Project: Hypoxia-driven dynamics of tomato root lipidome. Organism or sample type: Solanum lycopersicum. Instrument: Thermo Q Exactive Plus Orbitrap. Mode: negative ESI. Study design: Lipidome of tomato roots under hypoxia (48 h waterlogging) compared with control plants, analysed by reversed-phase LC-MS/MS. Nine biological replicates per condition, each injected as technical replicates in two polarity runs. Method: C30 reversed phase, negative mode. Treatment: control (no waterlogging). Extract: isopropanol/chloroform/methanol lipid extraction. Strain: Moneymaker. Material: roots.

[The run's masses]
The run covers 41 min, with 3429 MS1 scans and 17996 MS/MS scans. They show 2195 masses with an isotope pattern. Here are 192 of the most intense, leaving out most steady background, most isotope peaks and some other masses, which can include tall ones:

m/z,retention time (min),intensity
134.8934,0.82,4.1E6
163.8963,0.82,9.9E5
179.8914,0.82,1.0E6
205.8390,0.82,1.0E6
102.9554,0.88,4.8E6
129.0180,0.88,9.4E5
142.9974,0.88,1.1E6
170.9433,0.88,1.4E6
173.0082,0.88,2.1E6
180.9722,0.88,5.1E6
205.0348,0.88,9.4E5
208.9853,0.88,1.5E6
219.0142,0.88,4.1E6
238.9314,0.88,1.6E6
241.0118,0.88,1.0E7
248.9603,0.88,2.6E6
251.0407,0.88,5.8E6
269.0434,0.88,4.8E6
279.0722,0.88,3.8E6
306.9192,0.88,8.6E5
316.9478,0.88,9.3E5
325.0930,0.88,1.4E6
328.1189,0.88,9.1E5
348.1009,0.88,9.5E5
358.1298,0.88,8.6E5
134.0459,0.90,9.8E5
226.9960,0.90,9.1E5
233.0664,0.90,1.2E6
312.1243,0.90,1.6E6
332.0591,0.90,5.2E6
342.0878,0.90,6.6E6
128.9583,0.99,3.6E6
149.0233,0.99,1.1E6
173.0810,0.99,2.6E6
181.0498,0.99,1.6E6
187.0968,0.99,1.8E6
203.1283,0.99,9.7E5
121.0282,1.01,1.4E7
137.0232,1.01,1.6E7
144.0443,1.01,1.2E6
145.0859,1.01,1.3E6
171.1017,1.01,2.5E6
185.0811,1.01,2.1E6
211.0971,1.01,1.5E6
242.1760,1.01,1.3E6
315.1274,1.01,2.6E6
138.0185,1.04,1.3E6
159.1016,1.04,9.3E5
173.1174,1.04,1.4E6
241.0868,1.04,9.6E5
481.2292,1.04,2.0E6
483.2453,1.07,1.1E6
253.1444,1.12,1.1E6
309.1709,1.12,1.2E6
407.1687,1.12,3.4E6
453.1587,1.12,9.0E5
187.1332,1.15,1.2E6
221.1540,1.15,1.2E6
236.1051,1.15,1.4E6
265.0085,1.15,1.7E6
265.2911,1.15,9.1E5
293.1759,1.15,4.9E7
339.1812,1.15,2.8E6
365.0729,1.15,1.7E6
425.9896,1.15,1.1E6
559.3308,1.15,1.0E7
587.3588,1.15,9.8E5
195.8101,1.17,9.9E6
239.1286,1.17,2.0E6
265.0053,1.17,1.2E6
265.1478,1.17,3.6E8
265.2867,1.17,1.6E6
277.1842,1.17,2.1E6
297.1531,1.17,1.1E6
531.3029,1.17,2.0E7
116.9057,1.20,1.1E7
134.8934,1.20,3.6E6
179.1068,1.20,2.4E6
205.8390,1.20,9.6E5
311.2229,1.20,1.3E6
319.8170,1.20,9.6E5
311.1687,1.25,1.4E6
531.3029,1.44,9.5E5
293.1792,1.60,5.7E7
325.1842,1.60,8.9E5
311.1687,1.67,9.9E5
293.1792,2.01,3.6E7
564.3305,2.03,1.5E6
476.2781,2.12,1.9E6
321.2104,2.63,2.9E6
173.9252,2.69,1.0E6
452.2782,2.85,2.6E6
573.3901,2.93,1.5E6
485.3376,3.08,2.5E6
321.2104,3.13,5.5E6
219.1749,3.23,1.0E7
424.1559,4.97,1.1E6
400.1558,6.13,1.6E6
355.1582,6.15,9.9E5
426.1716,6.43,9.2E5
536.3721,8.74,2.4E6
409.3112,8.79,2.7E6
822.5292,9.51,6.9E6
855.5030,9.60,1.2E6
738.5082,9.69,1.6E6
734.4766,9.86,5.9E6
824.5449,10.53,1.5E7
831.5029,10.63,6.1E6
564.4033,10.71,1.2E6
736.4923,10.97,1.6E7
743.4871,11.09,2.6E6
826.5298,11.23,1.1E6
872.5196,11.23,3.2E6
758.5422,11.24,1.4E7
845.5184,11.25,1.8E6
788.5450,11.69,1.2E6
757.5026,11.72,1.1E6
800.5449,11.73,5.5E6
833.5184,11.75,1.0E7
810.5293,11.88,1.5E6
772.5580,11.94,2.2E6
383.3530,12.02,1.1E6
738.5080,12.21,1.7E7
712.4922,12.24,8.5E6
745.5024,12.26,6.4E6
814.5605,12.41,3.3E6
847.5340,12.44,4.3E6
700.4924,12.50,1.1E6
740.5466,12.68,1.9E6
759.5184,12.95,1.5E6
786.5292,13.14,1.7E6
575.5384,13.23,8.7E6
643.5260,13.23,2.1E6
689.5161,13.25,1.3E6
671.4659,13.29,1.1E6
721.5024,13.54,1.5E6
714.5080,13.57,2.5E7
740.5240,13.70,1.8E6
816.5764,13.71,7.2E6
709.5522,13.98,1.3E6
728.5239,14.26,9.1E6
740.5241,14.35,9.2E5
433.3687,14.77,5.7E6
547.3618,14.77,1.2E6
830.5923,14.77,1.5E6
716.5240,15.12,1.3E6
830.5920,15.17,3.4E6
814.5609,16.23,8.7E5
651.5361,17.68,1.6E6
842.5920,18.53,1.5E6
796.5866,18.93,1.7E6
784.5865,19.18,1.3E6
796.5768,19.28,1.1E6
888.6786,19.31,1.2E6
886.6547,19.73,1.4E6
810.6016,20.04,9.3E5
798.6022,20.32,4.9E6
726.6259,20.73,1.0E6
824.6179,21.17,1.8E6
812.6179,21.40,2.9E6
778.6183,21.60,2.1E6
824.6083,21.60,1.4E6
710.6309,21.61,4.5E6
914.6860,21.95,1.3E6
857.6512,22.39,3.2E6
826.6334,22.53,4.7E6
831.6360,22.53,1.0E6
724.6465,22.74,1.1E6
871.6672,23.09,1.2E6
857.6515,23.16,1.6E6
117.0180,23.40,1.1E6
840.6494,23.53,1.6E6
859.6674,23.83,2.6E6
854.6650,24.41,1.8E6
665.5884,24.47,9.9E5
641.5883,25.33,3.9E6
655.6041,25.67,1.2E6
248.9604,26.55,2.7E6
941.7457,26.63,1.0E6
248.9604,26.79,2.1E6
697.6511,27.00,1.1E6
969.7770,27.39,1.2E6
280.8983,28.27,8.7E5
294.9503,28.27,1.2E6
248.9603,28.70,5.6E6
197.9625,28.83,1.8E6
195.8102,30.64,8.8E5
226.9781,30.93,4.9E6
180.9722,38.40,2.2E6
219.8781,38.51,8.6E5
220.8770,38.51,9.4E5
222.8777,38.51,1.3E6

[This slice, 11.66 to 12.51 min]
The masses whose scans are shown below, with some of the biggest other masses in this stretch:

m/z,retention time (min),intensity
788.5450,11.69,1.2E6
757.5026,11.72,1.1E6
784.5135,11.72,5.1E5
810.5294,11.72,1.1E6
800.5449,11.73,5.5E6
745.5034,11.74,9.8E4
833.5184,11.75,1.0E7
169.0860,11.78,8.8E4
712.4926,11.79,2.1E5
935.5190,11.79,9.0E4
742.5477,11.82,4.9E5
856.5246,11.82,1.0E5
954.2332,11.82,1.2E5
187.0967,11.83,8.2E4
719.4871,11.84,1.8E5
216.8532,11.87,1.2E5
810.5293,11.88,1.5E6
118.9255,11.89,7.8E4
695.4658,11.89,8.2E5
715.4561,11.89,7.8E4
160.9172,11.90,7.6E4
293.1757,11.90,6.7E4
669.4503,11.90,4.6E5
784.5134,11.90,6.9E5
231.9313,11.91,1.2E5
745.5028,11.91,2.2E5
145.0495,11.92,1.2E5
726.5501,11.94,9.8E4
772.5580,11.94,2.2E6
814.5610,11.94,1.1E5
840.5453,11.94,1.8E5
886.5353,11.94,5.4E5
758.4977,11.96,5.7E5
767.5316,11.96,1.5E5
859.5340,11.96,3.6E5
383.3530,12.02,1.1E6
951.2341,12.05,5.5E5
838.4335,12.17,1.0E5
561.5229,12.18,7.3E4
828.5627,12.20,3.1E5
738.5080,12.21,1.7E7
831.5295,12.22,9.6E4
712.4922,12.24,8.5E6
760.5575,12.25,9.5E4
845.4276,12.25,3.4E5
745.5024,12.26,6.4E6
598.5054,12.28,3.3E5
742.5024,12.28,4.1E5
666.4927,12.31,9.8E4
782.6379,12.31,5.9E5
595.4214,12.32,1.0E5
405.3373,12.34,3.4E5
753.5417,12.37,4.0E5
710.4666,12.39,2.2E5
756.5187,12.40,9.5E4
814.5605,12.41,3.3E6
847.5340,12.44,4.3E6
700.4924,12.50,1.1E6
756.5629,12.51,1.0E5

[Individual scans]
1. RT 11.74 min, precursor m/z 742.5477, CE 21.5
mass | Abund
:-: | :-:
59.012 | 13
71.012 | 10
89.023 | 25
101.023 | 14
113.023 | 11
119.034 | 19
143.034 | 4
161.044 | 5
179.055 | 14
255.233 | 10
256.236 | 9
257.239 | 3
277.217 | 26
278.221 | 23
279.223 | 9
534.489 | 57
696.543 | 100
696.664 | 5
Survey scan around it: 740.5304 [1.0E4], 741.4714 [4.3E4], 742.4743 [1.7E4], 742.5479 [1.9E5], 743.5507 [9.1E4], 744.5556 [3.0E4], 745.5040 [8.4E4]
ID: Composition C41H76NO10-; not identified further. Estimated probability 0.98. Class: Sphingolipids.
Assigned peaks:
- 179.055: C6H11O6-
- 255.233: C16H31O2-
- 277.217: C18H29O2-
- 534.489: C34H64NO3-
- 696.543: C40H74NO8- (loss of CH2O2)

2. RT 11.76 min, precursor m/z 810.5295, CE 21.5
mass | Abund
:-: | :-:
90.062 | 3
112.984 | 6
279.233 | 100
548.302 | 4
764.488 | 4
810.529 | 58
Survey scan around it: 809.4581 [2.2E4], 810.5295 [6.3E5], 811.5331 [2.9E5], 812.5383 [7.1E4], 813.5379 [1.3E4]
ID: Likely the lipid PS 38:4 (C44H78NO10P, [M-H]-). Estimated probability 0.86.
Assigned peaks:
- 279.233: C18H31O2-
- 810.529: C44H77NO10P- (precursor)

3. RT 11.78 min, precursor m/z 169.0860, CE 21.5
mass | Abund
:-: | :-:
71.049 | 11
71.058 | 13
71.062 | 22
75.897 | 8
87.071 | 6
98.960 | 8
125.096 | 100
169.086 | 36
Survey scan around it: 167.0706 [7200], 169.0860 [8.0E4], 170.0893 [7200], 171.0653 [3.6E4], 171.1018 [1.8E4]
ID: Mass differences fit CO2 to 125.096.

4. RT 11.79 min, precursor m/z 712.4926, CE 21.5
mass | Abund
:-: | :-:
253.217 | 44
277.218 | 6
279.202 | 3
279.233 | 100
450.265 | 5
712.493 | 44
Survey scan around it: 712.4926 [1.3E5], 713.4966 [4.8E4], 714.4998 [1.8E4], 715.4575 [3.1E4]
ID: C39H71NO8P-; most likely C39H72NO8P as [M-H]-. No structure assigned. Estimated probability 0.99. Class: Glycerophospholipids.
Assigned peaks:
- 253.217: C16H29O2-
- 277.218: C18H29O2-
- 279.233: C18H31O2-
- 712.493: C39H71NO8P- (precursor)

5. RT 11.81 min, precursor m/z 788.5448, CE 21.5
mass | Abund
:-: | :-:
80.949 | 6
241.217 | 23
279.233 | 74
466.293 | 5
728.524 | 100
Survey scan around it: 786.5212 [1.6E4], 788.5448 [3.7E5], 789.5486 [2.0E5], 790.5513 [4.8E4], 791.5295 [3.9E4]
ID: The fragments point to phosphatidylcholine: PC 15:0_18:2, C41H78NO8P, [M+HCOO]-.
Assigned peaks:
- 241.217: C15H29O2-
- 279.233: C18H31O2-
- 466.293: C22H45NO7P-
- 728.524: C40H75NO8P- (loss of C2H4O2)

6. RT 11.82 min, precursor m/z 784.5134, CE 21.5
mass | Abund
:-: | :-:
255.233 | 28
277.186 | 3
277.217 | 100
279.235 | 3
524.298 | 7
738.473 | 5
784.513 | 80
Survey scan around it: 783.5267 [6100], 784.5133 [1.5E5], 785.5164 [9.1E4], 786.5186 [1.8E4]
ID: Likely the lipid PS 36:3 (C42H76NO10P, [M-H]-). Estimated probability 0.85.
Assigned peaks:
- 255.233: C16H31O2-
- 277.217: C18H29O2-
- 524.298: C24H47NO9P-
- 784.513: C42H75NO10P- (precursor)

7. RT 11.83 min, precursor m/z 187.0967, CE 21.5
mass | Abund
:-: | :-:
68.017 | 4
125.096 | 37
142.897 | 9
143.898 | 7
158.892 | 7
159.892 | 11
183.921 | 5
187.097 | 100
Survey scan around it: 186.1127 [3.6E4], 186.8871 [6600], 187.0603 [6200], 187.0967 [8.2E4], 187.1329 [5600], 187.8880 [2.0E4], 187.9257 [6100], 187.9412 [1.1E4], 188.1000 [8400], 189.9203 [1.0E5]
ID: Reads as inorganic or metal-containing ion. This scan alone may not settle the call. Estimated probability 0.78.

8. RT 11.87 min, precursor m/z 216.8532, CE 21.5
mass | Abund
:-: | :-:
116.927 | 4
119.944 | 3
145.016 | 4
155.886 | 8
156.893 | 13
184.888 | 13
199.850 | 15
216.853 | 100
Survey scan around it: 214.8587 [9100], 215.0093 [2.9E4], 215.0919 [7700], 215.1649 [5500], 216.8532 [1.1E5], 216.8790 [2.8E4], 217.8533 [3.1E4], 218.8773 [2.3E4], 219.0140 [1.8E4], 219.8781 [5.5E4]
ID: Reads as inorganic or metal-containing ion. Estimated probability 0.80.

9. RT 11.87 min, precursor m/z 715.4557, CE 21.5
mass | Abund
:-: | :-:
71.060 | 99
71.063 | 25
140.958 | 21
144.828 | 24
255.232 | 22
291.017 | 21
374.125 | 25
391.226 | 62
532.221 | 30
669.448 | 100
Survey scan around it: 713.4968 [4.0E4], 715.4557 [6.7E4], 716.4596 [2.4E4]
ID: Composition C38H68O10P-; not identified further. This scan alone may not settle the call.

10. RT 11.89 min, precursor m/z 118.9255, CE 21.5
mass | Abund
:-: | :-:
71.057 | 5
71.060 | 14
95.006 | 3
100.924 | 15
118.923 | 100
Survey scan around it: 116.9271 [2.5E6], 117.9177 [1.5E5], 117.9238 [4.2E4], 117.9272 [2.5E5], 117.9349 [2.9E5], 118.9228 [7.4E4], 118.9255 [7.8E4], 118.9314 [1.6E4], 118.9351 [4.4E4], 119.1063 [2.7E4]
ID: Reads as inorganic or metal-containing ion. This scan alone may not settle the call. Estimated probability 0.78. The spectrum may be mixed.

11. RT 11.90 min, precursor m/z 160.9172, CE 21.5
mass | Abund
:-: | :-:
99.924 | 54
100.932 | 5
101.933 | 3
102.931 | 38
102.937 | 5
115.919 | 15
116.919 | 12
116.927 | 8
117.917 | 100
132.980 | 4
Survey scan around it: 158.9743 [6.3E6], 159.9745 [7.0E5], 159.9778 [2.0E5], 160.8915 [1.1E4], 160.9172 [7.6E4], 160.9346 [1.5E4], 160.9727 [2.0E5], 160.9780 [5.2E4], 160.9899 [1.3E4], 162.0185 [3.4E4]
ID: Reads as inorganic or metal-containing ion. Estimated probability 0.80. The spectrum may be mixed.

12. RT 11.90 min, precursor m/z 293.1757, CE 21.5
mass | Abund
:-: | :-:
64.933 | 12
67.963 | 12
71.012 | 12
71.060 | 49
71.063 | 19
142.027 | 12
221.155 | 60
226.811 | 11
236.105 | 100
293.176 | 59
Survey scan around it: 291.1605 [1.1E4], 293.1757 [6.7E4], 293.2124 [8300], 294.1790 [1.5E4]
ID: C17H25O4-; most likely C17H26O4 as [M-H]-. No structure assigned. Estimated probability 0.92.
Assigned peaks:
- 142.027: C6H6O4-•
- 221.155: C14H21O2- (loss of C3H4O2)
- 236.105: C13H16O4-•
- 293.176: C17H25O4- (precursor)

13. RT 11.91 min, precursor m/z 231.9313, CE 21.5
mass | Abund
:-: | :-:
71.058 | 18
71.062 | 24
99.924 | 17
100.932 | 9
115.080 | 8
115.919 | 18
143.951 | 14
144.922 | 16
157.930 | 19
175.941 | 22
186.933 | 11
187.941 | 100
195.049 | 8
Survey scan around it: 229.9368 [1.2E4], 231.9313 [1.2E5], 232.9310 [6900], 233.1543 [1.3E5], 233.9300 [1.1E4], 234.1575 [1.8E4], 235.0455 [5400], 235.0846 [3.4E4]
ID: Reads as inorganic or metal-containing ion. Estimated probability 0.80.

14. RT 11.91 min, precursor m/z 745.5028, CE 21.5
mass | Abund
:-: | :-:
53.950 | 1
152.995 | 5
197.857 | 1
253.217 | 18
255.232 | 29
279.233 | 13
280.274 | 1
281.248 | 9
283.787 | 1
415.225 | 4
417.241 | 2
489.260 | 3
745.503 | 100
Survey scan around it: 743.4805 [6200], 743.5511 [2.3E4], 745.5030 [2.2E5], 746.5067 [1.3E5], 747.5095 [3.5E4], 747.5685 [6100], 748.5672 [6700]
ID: PG 34:2, C40H75O10P, [M-H]-; phosphatidylglycerol (or its isomer BMP) by its class-specific fragments. Only the total of carbons and double bonds is known.
Assigned peaks:
- 253.217: C16H29O2-
- 255.232: C16H31O2-
- 279.233: C18H31O2-
- 281.248: C18H33O2-
- 415.225: C21H36O6P-
- 417.241: C21H38O6P-
- 745.503: C40H74O10P- (precursor)

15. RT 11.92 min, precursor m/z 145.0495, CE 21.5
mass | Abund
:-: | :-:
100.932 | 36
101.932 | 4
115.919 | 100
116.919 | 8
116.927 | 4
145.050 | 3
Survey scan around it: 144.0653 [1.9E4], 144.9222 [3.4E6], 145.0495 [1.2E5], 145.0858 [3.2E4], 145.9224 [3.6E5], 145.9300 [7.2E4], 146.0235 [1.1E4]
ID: Reads as inorganic or metal-containing ion. Estimated probability 0.80. The spectrum may be mixed.

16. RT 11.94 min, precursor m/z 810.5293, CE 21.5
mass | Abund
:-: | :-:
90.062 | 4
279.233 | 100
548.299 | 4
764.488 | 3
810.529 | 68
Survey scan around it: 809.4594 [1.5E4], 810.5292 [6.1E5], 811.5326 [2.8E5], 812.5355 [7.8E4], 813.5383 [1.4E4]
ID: Likely the lipid PS 38:4 (C44H78NO10P, [M-H]-). Estimated probability 0.86.
Assigned peaks:
- 279.233: C18H31O2-
- 548.299: C26H47NO9P-
- 810.529: C44H77NO10P- (precursor)

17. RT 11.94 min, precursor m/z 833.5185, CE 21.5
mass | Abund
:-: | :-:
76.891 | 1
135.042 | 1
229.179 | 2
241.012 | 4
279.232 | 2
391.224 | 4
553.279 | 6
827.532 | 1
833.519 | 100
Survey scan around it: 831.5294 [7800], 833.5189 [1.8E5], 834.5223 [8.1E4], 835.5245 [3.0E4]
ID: Composition C43H78O13P-; not identified further. Estimated probability 1.00.
Assigned peaks:
- 241.012: C6H10O8P-
- 279.232: C18H31O2-
- 553.279: C25H46O11P-
- 833.519: C43H78O13P- (precursor)

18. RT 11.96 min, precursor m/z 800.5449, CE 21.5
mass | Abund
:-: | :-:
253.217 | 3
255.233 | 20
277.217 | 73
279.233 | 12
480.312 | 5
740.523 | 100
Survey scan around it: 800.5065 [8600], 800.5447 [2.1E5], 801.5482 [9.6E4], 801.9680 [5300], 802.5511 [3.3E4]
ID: phosphatidylcholine; PC 16:0_18:3; C42H78NO8P; [M+HCOO]-.
Assigned peaks:
- 255.233: C16H31O2-
- 277.217: C18H29O2-
- 279.233: C18H31O2-
- 740.523: C41H75NO8P- (loss of C2H4O2)

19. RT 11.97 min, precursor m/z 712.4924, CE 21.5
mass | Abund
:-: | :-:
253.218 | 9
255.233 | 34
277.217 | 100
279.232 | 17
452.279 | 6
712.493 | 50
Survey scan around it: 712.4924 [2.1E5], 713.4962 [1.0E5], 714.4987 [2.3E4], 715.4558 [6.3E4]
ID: Lipid: PE 16:0_18:3 (C39H72NO8P, [M-H]-).
Assigned peaks:
- 253.218: C16H29O2-
- 255.233: C16H31O2-
- 277.217: C18H29O2-
- 279.232: C18H31O2-
- 452.279: C21H43NO7P-
- 712.493: C39H71NO8P- (precursor)

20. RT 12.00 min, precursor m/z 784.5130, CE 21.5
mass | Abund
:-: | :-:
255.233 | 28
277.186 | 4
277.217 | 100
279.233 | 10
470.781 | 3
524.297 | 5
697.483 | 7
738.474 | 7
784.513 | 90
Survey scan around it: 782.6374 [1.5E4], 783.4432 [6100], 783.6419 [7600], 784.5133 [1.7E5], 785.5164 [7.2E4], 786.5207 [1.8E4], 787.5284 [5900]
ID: Tentative composition C42H75NO10P-. Estimated probability 0.85.
Assigned peaks:
- 255.233: C16H31O2-
- 277.217: C18H29O2-
- 279.233: C18H31O2-
- 784.513: C42H75NO10P- (precursor)

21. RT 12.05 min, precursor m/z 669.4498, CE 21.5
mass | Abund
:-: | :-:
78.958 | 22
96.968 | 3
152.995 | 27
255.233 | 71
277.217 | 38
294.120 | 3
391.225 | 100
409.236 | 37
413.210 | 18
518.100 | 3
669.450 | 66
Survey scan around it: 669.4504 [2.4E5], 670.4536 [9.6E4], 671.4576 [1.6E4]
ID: phosphatidic acid; PA 16:0_18:3; C37H67O8P; [M-H]-.
Assigned peaks:
- 255.233: C16H31O2-
- 277.217: C18H29O2-
- 391.225: C19H36O6P-
- 409.236: C19H38O7P-
- 413.210: C21H34O6P-
- 669.450: C37H66O8P- (precursor)

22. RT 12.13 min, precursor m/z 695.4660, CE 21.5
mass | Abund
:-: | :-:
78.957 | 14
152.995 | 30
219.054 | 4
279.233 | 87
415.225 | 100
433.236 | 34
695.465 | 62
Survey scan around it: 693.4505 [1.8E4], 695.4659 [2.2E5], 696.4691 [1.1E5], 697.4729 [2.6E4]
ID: PA 18:2_18:2, C39H69O8P, [M-H]-; phosphatidic acid by its class-specific fragments.
Assigned peaks:
- 279.233: C18H31O2-
- 415.225: C21H36O6P-
- 433.236: C21H38O7P-
- 695.465: C39H68O8P- (precursor)

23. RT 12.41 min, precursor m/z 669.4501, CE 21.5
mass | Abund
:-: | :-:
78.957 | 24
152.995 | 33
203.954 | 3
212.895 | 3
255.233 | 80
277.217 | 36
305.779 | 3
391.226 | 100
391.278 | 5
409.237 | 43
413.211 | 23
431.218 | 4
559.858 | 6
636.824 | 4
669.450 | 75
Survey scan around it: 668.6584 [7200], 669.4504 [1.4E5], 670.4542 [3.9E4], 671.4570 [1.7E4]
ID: Lipid: PA 16:0_18:3 (C37H67O8P, [M-H]-).
Assigned peaks:
- 255.233: C16H31O2-
- 277.217: C18H29O2-
- 391.226: C19H36O6P-
- 669.450: C37H66O8P- (precursor)

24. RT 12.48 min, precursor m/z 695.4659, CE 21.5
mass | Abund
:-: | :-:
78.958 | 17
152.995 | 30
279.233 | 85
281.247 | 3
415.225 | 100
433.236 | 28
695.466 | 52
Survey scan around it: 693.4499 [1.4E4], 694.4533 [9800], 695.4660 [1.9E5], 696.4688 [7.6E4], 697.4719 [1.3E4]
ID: Fragments are those of a phosphatidic acid. Mass fits PA 18:2_18:2, C39H69O8P, as [M-H]-.
Assigned peaks:
- 152.995: C3H6O5P-
- 279.233: C18H31O2-
- 415.225: C21H36O6P-
- 433.236: C21H38O7P-
- 695.466: C39H68O8P- (precursor)

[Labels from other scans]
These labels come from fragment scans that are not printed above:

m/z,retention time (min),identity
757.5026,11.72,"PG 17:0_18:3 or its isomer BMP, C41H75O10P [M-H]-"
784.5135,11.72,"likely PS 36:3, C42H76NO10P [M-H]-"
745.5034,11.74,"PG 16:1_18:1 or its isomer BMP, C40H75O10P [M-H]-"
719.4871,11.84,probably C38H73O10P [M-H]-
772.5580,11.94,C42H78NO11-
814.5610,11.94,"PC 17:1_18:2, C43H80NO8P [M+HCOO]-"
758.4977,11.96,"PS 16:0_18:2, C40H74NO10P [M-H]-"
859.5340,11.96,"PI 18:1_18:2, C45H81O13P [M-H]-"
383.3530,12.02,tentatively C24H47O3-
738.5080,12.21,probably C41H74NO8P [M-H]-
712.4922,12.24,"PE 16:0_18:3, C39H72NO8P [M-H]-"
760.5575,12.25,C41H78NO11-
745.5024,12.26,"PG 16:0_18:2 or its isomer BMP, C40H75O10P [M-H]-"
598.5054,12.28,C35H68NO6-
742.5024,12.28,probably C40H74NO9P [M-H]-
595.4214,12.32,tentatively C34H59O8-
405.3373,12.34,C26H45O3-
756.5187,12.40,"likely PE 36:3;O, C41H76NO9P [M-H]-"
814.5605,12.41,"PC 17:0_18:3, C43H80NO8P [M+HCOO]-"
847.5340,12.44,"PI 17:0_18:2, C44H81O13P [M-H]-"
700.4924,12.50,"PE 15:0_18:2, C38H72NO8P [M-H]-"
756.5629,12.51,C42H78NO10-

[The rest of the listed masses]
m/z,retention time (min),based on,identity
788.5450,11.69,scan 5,"PC 15:0_18:2, C41H78NO8P [M+HCOO]-"
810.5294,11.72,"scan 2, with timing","likely PS 38:4, C44H78NO10P [M-H]-, though it may just be [M-H+HCOONa]- of the molecule that gives 788.5450 (PC 15:0_18:2)"
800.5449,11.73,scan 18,"PC 16:0_18:3, C42H78NO8P [M+HCOO]-"
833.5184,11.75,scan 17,C43H78O13P-
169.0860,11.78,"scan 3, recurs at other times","not assigned (perhaps background, or a peak's tail)"
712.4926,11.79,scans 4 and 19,"PE 16:0_18:3, C39H72NO8P [M-H]-"
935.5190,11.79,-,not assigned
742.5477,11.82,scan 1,C41H76NO10-
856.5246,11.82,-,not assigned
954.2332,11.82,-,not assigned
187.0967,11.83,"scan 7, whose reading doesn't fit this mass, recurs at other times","not assigned (perhaps background, or a peak's tail)"
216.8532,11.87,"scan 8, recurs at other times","probably an inorganic or metal-containing ion (perhaps background, or a peak's tail)"
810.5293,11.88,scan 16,"likely PS 38:4, C44H78NO10P [M-H]-"
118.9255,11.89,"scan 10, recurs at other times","probably an inorganic or metal-containing ion (perhaps background, or a peak's tail)"
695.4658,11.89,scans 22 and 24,"PA 18:2_18:2, C39H69O8P [M-H]-"
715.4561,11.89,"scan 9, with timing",probably [M+HCOO]- of the molecule that gives 669.4503 (PA 16:0_18:3)
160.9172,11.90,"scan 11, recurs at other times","probably an inorganic or metal-containing ion (perhaps background, or a peak's tail)"
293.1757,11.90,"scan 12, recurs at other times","probably C17H26O4 [M-H]- (perhaps background, or a peak's tail)"
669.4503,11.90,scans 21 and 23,"PA 16:0_18:3, C37H67O8P [M-H]-"
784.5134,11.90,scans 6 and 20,"likely PS 36:3, C42H76NO10P [M-H]-"
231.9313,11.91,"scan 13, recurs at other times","probably an inorganic or metal-containing ion (perhaps background, or a peak's tail)"
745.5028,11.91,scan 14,"PG 34:2 or its isomer BMP, C40H75O10P [M-H]-"
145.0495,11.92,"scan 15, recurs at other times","probably an inorganic or metal-containing ion (perhaps background, or a peak's tail)"
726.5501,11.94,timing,probably [M-H]- of the molecule that gives 772.5580 (C41H77NO9)
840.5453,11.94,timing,probably [M+HCOO+HCOONa]- of the molecule that gives 772.5580 (C41H77NO9)
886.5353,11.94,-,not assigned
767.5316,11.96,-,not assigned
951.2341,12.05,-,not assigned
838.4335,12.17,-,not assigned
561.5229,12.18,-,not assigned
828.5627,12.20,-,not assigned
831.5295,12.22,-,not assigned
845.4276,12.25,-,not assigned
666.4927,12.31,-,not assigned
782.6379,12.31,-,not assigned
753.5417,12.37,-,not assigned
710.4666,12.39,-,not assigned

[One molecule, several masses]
- At 11.90 min, 2 masses probably come from one molecule, PA 16:0_18:3 (C37H67O8P): 669.4503 [M-H]- and 715.4561 [M+HCOO]-.
- At 11.94 min, 3 masses probably come from one molecule, C41H77NO9: 772.5580 [M+HCOO]-, 726.5501 [M-H]- and 840.5453 [M+HCOO+HCOONa]-.